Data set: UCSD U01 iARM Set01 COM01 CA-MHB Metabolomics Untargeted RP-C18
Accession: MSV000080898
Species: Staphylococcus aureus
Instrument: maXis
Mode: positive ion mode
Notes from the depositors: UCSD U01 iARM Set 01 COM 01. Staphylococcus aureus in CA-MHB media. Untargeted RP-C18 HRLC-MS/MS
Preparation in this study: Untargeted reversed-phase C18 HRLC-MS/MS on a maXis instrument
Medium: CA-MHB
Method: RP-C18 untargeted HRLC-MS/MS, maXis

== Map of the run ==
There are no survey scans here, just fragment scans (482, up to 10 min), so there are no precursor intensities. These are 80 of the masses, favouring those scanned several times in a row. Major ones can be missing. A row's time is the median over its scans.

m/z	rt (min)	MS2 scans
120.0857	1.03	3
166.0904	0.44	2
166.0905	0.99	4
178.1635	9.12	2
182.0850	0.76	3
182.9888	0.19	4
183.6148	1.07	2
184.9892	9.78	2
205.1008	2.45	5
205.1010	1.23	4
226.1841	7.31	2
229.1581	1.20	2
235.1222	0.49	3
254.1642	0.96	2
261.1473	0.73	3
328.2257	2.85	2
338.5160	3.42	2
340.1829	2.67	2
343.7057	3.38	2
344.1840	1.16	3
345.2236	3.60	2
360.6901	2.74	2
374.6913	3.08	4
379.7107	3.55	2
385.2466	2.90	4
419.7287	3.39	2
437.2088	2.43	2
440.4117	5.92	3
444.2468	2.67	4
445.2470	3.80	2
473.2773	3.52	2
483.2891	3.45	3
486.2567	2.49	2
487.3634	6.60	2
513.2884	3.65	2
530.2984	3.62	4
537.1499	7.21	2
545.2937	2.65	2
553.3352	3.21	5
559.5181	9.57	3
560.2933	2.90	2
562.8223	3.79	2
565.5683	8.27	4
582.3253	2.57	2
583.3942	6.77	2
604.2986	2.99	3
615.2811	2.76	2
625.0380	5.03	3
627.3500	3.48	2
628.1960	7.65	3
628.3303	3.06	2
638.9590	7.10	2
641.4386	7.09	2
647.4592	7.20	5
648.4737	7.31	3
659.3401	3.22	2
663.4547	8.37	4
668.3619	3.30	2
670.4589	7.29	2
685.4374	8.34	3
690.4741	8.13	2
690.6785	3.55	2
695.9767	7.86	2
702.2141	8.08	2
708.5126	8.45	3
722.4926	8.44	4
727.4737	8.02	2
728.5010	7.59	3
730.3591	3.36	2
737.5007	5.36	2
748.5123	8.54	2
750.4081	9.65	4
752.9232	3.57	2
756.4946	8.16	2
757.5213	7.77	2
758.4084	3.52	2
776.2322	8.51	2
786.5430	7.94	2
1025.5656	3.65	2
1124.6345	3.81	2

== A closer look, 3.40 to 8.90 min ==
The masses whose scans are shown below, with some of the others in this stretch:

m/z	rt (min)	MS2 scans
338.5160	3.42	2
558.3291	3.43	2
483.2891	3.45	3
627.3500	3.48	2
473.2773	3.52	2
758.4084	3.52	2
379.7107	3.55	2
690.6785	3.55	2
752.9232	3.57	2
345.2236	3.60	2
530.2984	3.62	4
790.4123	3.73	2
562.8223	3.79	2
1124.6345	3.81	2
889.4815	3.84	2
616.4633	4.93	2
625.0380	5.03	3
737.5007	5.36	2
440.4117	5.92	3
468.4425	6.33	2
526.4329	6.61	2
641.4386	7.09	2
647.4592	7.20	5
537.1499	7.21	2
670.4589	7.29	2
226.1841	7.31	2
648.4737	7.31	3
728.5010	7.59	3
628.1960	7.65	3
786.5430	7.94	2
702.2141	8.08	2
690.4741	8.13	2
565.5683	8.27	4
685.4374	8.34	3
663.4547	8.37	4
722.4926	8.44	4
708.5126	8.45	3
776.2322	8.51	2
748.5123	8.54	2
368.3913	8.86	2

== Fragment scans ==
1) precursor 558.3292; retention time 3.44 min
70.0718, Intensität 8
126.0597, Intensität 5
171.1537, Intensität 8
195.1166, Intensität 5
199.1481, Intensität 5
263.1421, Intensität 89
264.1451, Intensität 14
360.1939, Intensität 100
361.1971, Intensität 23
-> Likely CC(C)C(N)C(=O)NC(C(=O)N1CCCC1C(=O)N1CCCC1C(=O)NC(Cc1ccccc1)C(=O)O)C(C)C or a close isomer (C29H43N5O6, [M+H]+). Class: Polypeptides.
Peak assignments:
  195.1166 C15H15+
  199.1481 C15H19+
  263.1421 C19H19O+
  360.1939 C19H26N3O4+

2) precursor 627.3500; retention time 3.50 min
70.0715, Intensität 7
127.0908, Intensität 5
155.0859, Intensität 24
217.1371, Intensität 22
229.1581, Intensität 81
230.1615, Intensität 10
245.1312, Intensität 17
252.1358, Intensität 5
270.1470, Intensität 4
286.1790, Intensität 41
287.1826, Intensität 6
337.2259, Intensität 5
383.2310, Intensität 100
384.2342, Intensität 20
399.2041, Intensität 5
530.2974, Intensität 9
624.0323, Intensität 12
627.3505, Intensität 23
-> Likely Isoleucine, L-prolyl-phenylalanyl-prolylglycyl-prolyl-, CCC(C)C(NC(=O)C1CCCN1C(=O)CNC(=O)C1CCCN1C(=O)C(Cc1ccccc1)NC(=O)C1CCCN1)C(=O)O or a close isomer (C32H46N6O7, [M+H]+).
Peak assignments:
  155.0859 C12H11+
  229.1581 C16H21O+
  245.1312 C19H17+
  399.2041 C21H27N4O4+
  530.2974 C27H40N5O6+ loss of C5H7NO
  627.3505 C32H47N6O7+ precursor

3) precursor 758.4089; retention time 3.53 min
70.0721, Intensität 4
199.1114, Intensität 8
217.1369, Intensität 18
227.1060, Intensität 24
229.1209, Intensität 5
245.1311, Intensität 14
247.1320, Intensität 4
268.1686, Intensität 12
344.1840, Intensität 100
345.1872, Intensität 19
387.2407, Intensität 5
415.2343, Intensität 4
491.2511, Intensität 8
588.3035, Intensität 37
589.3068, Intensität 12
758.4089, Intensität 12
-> Likely formula C37H55N7O10 ([M+H]+, ion C37H56N7O10+).
Candidates for C37H55N7O10 [M+H]+, with the chance of each:
  0.22 CC(NC(=O)C(N)C(C)C)C(=O)N1CCCC1C(=O)NC(Cc1ccccc1)C(=O)N1CCCC1C(=O)NC(CCC(=O)O)C(=O)NC(C(=O)O)C(C)C (in silico)
  0.78 something else
Peak assignments:
  199.1114 C14H15O+
  245.1311 C19H17+
  268.1686 C18H22NO+
  758.4089 C37H56N7O10+ precursor

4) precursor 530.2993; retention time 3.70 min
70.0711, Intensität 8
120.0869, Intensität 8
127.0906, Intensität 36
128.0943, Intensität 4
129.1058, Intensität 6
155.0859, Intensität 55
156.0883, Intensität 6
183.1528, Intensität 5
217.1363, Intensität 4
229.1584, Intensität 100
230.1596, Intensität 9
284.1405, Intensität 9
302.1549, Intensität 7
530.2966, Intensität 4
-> Tentatively CCC(C)C(NC(=O)C1CCCN1C(=O)C(Cc1ccccc1)NC(=O)C1CCCN1C(=O)CN)C(=O)O or a related isomer (C27H39N5O6, [M+H]+). Class: Polypeptides. This scan alone may not settle the call.
Candidates for C27H39N5O6 [M+H]+, with the chance of each:
  0.18 CCC(C)C(NC(=O)C1CCCN1C(=O)C(Cc1ccccc1)NC(=O)C1CCCN1C(=O)CN)C(=O)O
  0.12 CC(C)CC(NC(=O)C1CCCN1C(=O)C(Cc1ccccc1)NC(=O)C1CCCN1C(=O)CN)C(=O)O
  0.70 something else
Peak assignments:
  155.0859 C12H11+
  229.1584 C16H21O+
  284.1405 C16H18N3O2+
  530.2966 C27H40N5O6+ precursor

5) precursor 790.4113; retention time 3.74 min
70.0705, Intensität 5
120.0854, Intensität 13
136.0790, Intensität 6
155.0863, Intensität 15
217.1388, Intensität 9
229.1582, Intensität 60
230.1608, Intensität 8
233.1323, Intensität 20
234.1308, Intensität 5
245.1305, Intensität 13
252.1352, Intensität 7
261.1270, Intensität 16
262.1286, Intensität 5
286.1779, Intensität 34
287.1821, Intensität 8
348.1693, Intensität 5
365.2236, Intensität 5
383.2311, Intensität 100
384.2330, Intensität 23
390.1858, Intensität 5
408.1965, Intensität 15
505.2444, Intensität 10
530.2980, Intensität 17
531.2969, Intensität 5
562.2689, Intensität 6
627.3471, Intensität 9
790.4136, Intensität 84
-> Likely CCC(C)C(NC(=O)C1CCCN1C(=O)CNC(=O)C1CCCN1C(=O)C(Cc1ccccc1)NC(=O)C1CCCN1C(=O)C(N)Cc1ccc(O)cc1)C(=O)O or a close isomer (C41H55N7O9, [M+H]+).
Peak assignments:
  155.0863 C12H11+
  229.1582 C16H21O+
  233.1323 C18H17+
  245.1305 C14H17N2O2+
  252.1352 C12H18N3O3+
  261.1270 C19H17O+
  365.2236 C23H29N2O2+
  562.2689 C30H36N5O6+
  790.4136 C41H56N7O9+ precursor

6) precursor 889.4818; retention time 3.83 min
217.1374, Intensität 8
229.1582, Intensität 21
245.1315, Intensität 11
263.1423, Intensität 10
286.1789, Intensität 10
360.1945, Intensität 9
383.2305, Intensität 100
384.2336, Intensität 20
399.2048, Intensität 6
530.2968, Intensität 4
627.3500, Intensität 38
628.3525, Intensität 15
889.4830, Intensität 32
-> Tentatively CCC(C)C(NC(=O)C1CCCN1C(=O)CNC(=O)C1CCCN1C(=O)C(Cc1ccccc1)NC(=O)C1CCCN1C(=O)C(Cc1ccc(O)cc1)NC(=O)C(N)C(C)C)C(=O)O or a related isomer (C46H64N8O10, [M+H]+).
Candidates for C46H64N8O10 [M+H]+, with the chance of each:
  0.38 CCC(C)C(NC(=O)C1CCCN1C(=O)CNC(=O)C1CCCN1C(=O)C(Cc1ccccc1)NC(=O)C1CCCN1C(=O)C(Cc1ccc(O)cc1)NC(=O)C(N)C(C)C)C(=O)O
  0.62 something else
Peak assignments:
  229.1582 C16H21O+
  263.1423 C19H19O+
  889.4830 C46H65N8O10+ precursor

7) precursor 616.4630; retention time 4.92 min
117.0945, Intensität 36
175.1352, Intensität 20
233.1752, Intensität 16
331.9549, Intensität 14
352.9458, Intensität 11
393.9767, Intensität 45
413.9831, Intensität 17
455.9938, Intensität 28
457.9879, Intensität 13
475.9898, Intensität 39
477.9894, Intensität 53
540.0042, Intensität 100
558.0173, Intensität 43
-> The ion is C30H66NO11+. This scan alone may not settle the call. Some main peaks are unassigned, so the spectrum may be mixed.

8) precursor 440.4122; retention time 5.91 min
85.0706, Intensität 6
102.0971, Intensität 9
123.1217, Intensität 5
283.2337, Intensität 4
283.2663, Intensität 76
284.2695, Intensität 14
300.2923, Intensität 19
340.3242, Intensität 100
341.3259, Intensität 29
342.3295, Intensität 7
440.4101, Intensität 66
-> The ion is C27H54NO3+. This scan alone may not settle the call.

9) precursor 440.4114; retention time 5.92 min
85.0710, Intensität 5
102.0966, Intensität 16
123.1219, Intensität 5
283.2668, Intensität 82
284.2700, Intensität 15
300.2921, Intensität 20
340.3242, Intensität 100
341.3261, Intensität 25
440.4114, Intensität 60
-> The ion is C27H54NO3+. This scan alone may not settle the call.

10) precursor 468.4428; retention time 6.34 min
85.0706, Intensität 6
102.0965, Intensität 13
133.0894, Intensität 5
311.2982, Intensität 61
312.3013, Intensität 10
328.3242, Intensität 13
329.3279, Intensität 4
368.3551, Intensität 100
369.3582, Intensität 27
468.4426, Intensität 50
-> Tentatively CCCCCCCCCCCCCCCCCC(=O)OCCN1C(C)(C)CC(O)CC1(C)C or a related isomer (C29H57NO3, [M+H]+).

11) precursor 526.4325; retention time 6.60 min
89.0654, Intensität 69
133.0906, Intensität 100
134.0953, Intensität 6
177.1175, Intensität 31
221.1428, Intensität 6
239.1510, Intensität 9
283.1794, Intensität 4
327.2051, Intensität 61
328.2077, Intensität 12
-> Ion formula probably C27H60NO8+. The call may need more than this one scan. Some main peaks are unassigned, so the spectrum may be mixed.

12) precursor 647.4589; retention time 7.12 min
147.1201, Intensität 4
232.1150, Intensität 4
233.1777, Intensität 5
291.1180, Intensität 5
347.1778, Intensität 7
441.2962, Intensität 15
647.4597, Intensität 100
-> The ion is C42H64O3P+. This scan alone may not settle the call.

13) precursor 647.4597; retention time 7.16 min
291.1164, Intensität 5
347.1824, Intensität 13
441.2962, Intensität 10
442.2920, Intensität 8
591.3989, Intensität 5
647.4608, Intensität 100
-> Likely formula C42H63O3P ([M+H]+, ion C42H64O3P+).
Candidates for C42H63O3P [M+H]+, with the chance of each:
  0.37 Irgafos 168, CC(C)(C)c1ccc(OP(Oc2ccc(C(C)(C)C)cc2C(C)(C)C)Oc2ccc(C(C)(C)C)cc2C(C)(C)C)c(C(C)(C)C)c1
  0.05 tris(4-butyl-2-tert-butylphenyl) phosphite, CCCCc1ccc(OP(Oc2ccc(CCCC)cc2C(C)(C)C)Oc2ccc(CCCC)cc2C(C)(C)C)c(C(C)(C)C)c1
  0.05 tris(2,5-ditert-butylphenyl) phosphite, CC(C)(C)c1ccc(C(C)(C)C)c(OP(Oc2cc(C(C)(C)C)ccc2C(C)(C)C)Oc2cc(C(C)(C)C)ccc2C(C)(C)C)c1
  0.04 tris(2,4-dibutylphenyl) phosphite, CCCCc1ccc(OP(Oc2ccc(CCCC)cc2CCCC)Oc2ccc(CCCC)cc2CCCC)c(CCCC)c1
  0.04 tris(2,6-ditert-butylphenyl) phosphite, CC(C)(C)c1cccc(C(C)(C)C)c1OP(Oc1c(C(C)(C)C)cccc1C(C)(C)C)Oc1c(C(C)(C)C)cccc1C(C)(C)C
  0.45 something else
Peak assignments:
  347.1824 C27H23+
  591.3989 C38H56O3P+ loss of C4H8
  647.4608 C42H64O3P+ precursor

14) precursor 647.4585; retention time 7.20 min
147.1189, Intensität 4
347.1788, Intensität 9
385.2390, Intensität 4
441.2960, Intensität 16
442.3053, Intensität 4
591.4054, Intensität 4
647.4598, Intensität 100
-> The ion is C42H64O3P+. This scan alone may not settle the call.

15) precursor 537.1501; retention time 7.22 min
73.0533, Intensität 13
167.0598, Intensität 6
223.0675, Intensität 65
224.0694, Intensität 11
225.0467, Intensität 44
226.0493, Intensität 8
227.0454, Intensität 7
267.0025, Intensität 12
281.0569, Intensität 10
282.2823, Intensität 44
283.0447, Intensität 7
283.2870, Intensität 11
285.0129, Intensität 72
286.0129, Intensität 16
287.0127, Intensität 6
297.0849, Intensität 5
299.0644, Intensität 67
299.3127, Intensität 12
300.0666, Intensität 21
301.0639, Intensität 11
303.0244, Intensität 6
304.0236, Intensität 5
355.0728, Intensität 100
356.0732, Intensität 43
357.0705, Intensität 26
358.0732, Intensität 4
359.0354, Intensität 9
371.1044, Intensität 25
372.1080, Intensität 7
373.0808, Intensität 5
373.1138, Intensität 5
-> Likely siloxane background ion.

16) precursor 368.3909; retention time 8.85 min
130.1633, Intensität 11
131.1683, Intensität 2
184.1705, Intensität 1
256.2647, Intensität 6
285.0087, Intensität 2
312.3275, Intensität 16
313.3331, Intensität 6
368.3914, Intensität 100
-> Likely formula C24H49NO ([M+H]+, ion C24H50NO+).
Candidates for C24H49NO [M+H]+, with the chance of each:
  0.29 N,N-dibutylhexadecanamide, CCCCCCCCCCCCCCCC(=O)N(CCCC)CCCC
  0.10 CCCCCCCCCCCCCCCC(=O)N(CC(C)C)CC(C)C (in silico)
  0.61 something else
Peak assignments:
  184.1705 C11H22NO+
  256.2647 C16H34NO+
  312.3275 C20H42NO+ loss of C4H8
  368.3914 C24H50NO+ precursor

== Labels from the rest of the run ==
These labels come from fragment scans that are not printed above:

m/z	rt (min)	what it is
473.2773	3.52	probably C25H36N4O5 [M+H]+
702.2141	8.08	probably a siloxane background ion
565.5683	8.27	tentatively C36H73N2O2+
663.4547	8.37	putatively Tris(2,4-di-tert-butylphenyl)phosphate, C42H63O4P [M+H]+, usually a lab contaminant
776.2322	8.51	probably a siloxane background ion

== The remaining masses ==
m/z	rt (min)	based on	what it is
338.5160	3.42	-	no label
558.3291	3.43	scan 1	likely CC(C)C(N)C(=O)NC(C(=O)N1CCCC1C(=O)N1CCCC1C(=O)NC(Cc1ccccc1)C(=O)O)C(C)C or an isomer, C29H43N5O6 [M+H]+
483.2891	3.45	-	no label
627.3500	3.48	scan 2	likely Isoleucine, L-prolyl-phenylalanyl-prolylglycyl-prolyl- or an isomer, C32H46N6O7 [M+H]+
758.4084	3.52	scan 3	probably C37H55N7O10 [M+H]+
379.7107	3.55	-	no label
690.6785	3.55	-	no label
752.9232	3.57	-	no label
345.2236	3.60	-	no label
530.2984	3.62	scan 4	tentatively CCC(C)C(NC(=O)C1CCCN1C(=O)C(Cc1ccccc1)NC(=O)C1CCCN1C(=O)CN)C(=O)O or an isomer, C27H39N5O6 [M+H]+
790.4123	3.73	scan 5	likely CCC(C)C(NC(=O)C1CCCN1C(=O)CNC(=O)C1CCCN1C(=O)C(Cc1ccccc1)NC(=O)C1CCCN1C(=O)C(N)Cc1ccc(O)cc1)C(=O)O or an isomer, C41H55N7O9 [M+H]+
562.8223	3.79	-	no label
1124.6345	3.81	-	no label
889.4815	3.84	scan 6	tentatively CCC(C)C(NC(=O)C1CCCN1C(=O)CNC(=O)C1CCCN1C(=O)C(Cc1ccccc1)NC(=O)C1CCCN1C(=O)C(Cc1ccc(O)cc1)NC(=O)C(N)C(C)C)C(=O)O or an isomer, C46H64N8O10 [M+H]+
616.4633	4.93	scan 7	probably C30H66NO11+ (the spectrum may be mixed)
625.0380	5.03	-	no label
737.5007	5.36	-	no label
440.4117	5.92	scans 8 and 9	probably C27H54NO3+
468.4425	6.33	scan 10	tentatively CCCCCCCCCCCCCCCCCC(=O)OCCN1C(C)(C)CC(O)CC1(C)C or an isomer, C29H57NO3 [M+H]+, usually a lab contaminant
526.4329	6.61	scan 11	tentatively C27H60NO8+ (the spectrum may be mixed)
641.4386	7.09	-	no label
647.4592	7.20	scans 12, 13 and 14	probably C42H63O3P [M+H]+
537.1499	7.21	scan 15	probably a siloxane background ion
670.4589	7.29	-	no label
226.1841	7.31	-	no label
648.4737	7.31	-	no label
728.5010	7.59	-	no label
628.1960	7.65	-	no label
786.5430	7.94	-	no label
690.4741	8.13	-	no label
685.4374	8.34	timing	probably [M+Na]+ of the molecule that gives 663.4547 (putatively Tris(2,4-di-tert-butylphenyl)phosphate), usually a lab contaminant
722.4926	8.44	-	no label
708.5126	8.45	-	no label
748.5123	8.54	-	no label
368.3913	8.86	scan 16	probably C24H49NO [M+H]+

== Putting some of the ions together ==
- At 8.37 min, 2 masses probably come from one molecule, putatively Tris(2,4-di-tert-butylphenyl)phosphate (C42H63O4P), usually a lab contaminant: 663.4547 [M+H]+ and 685.4374 [M+Na]+.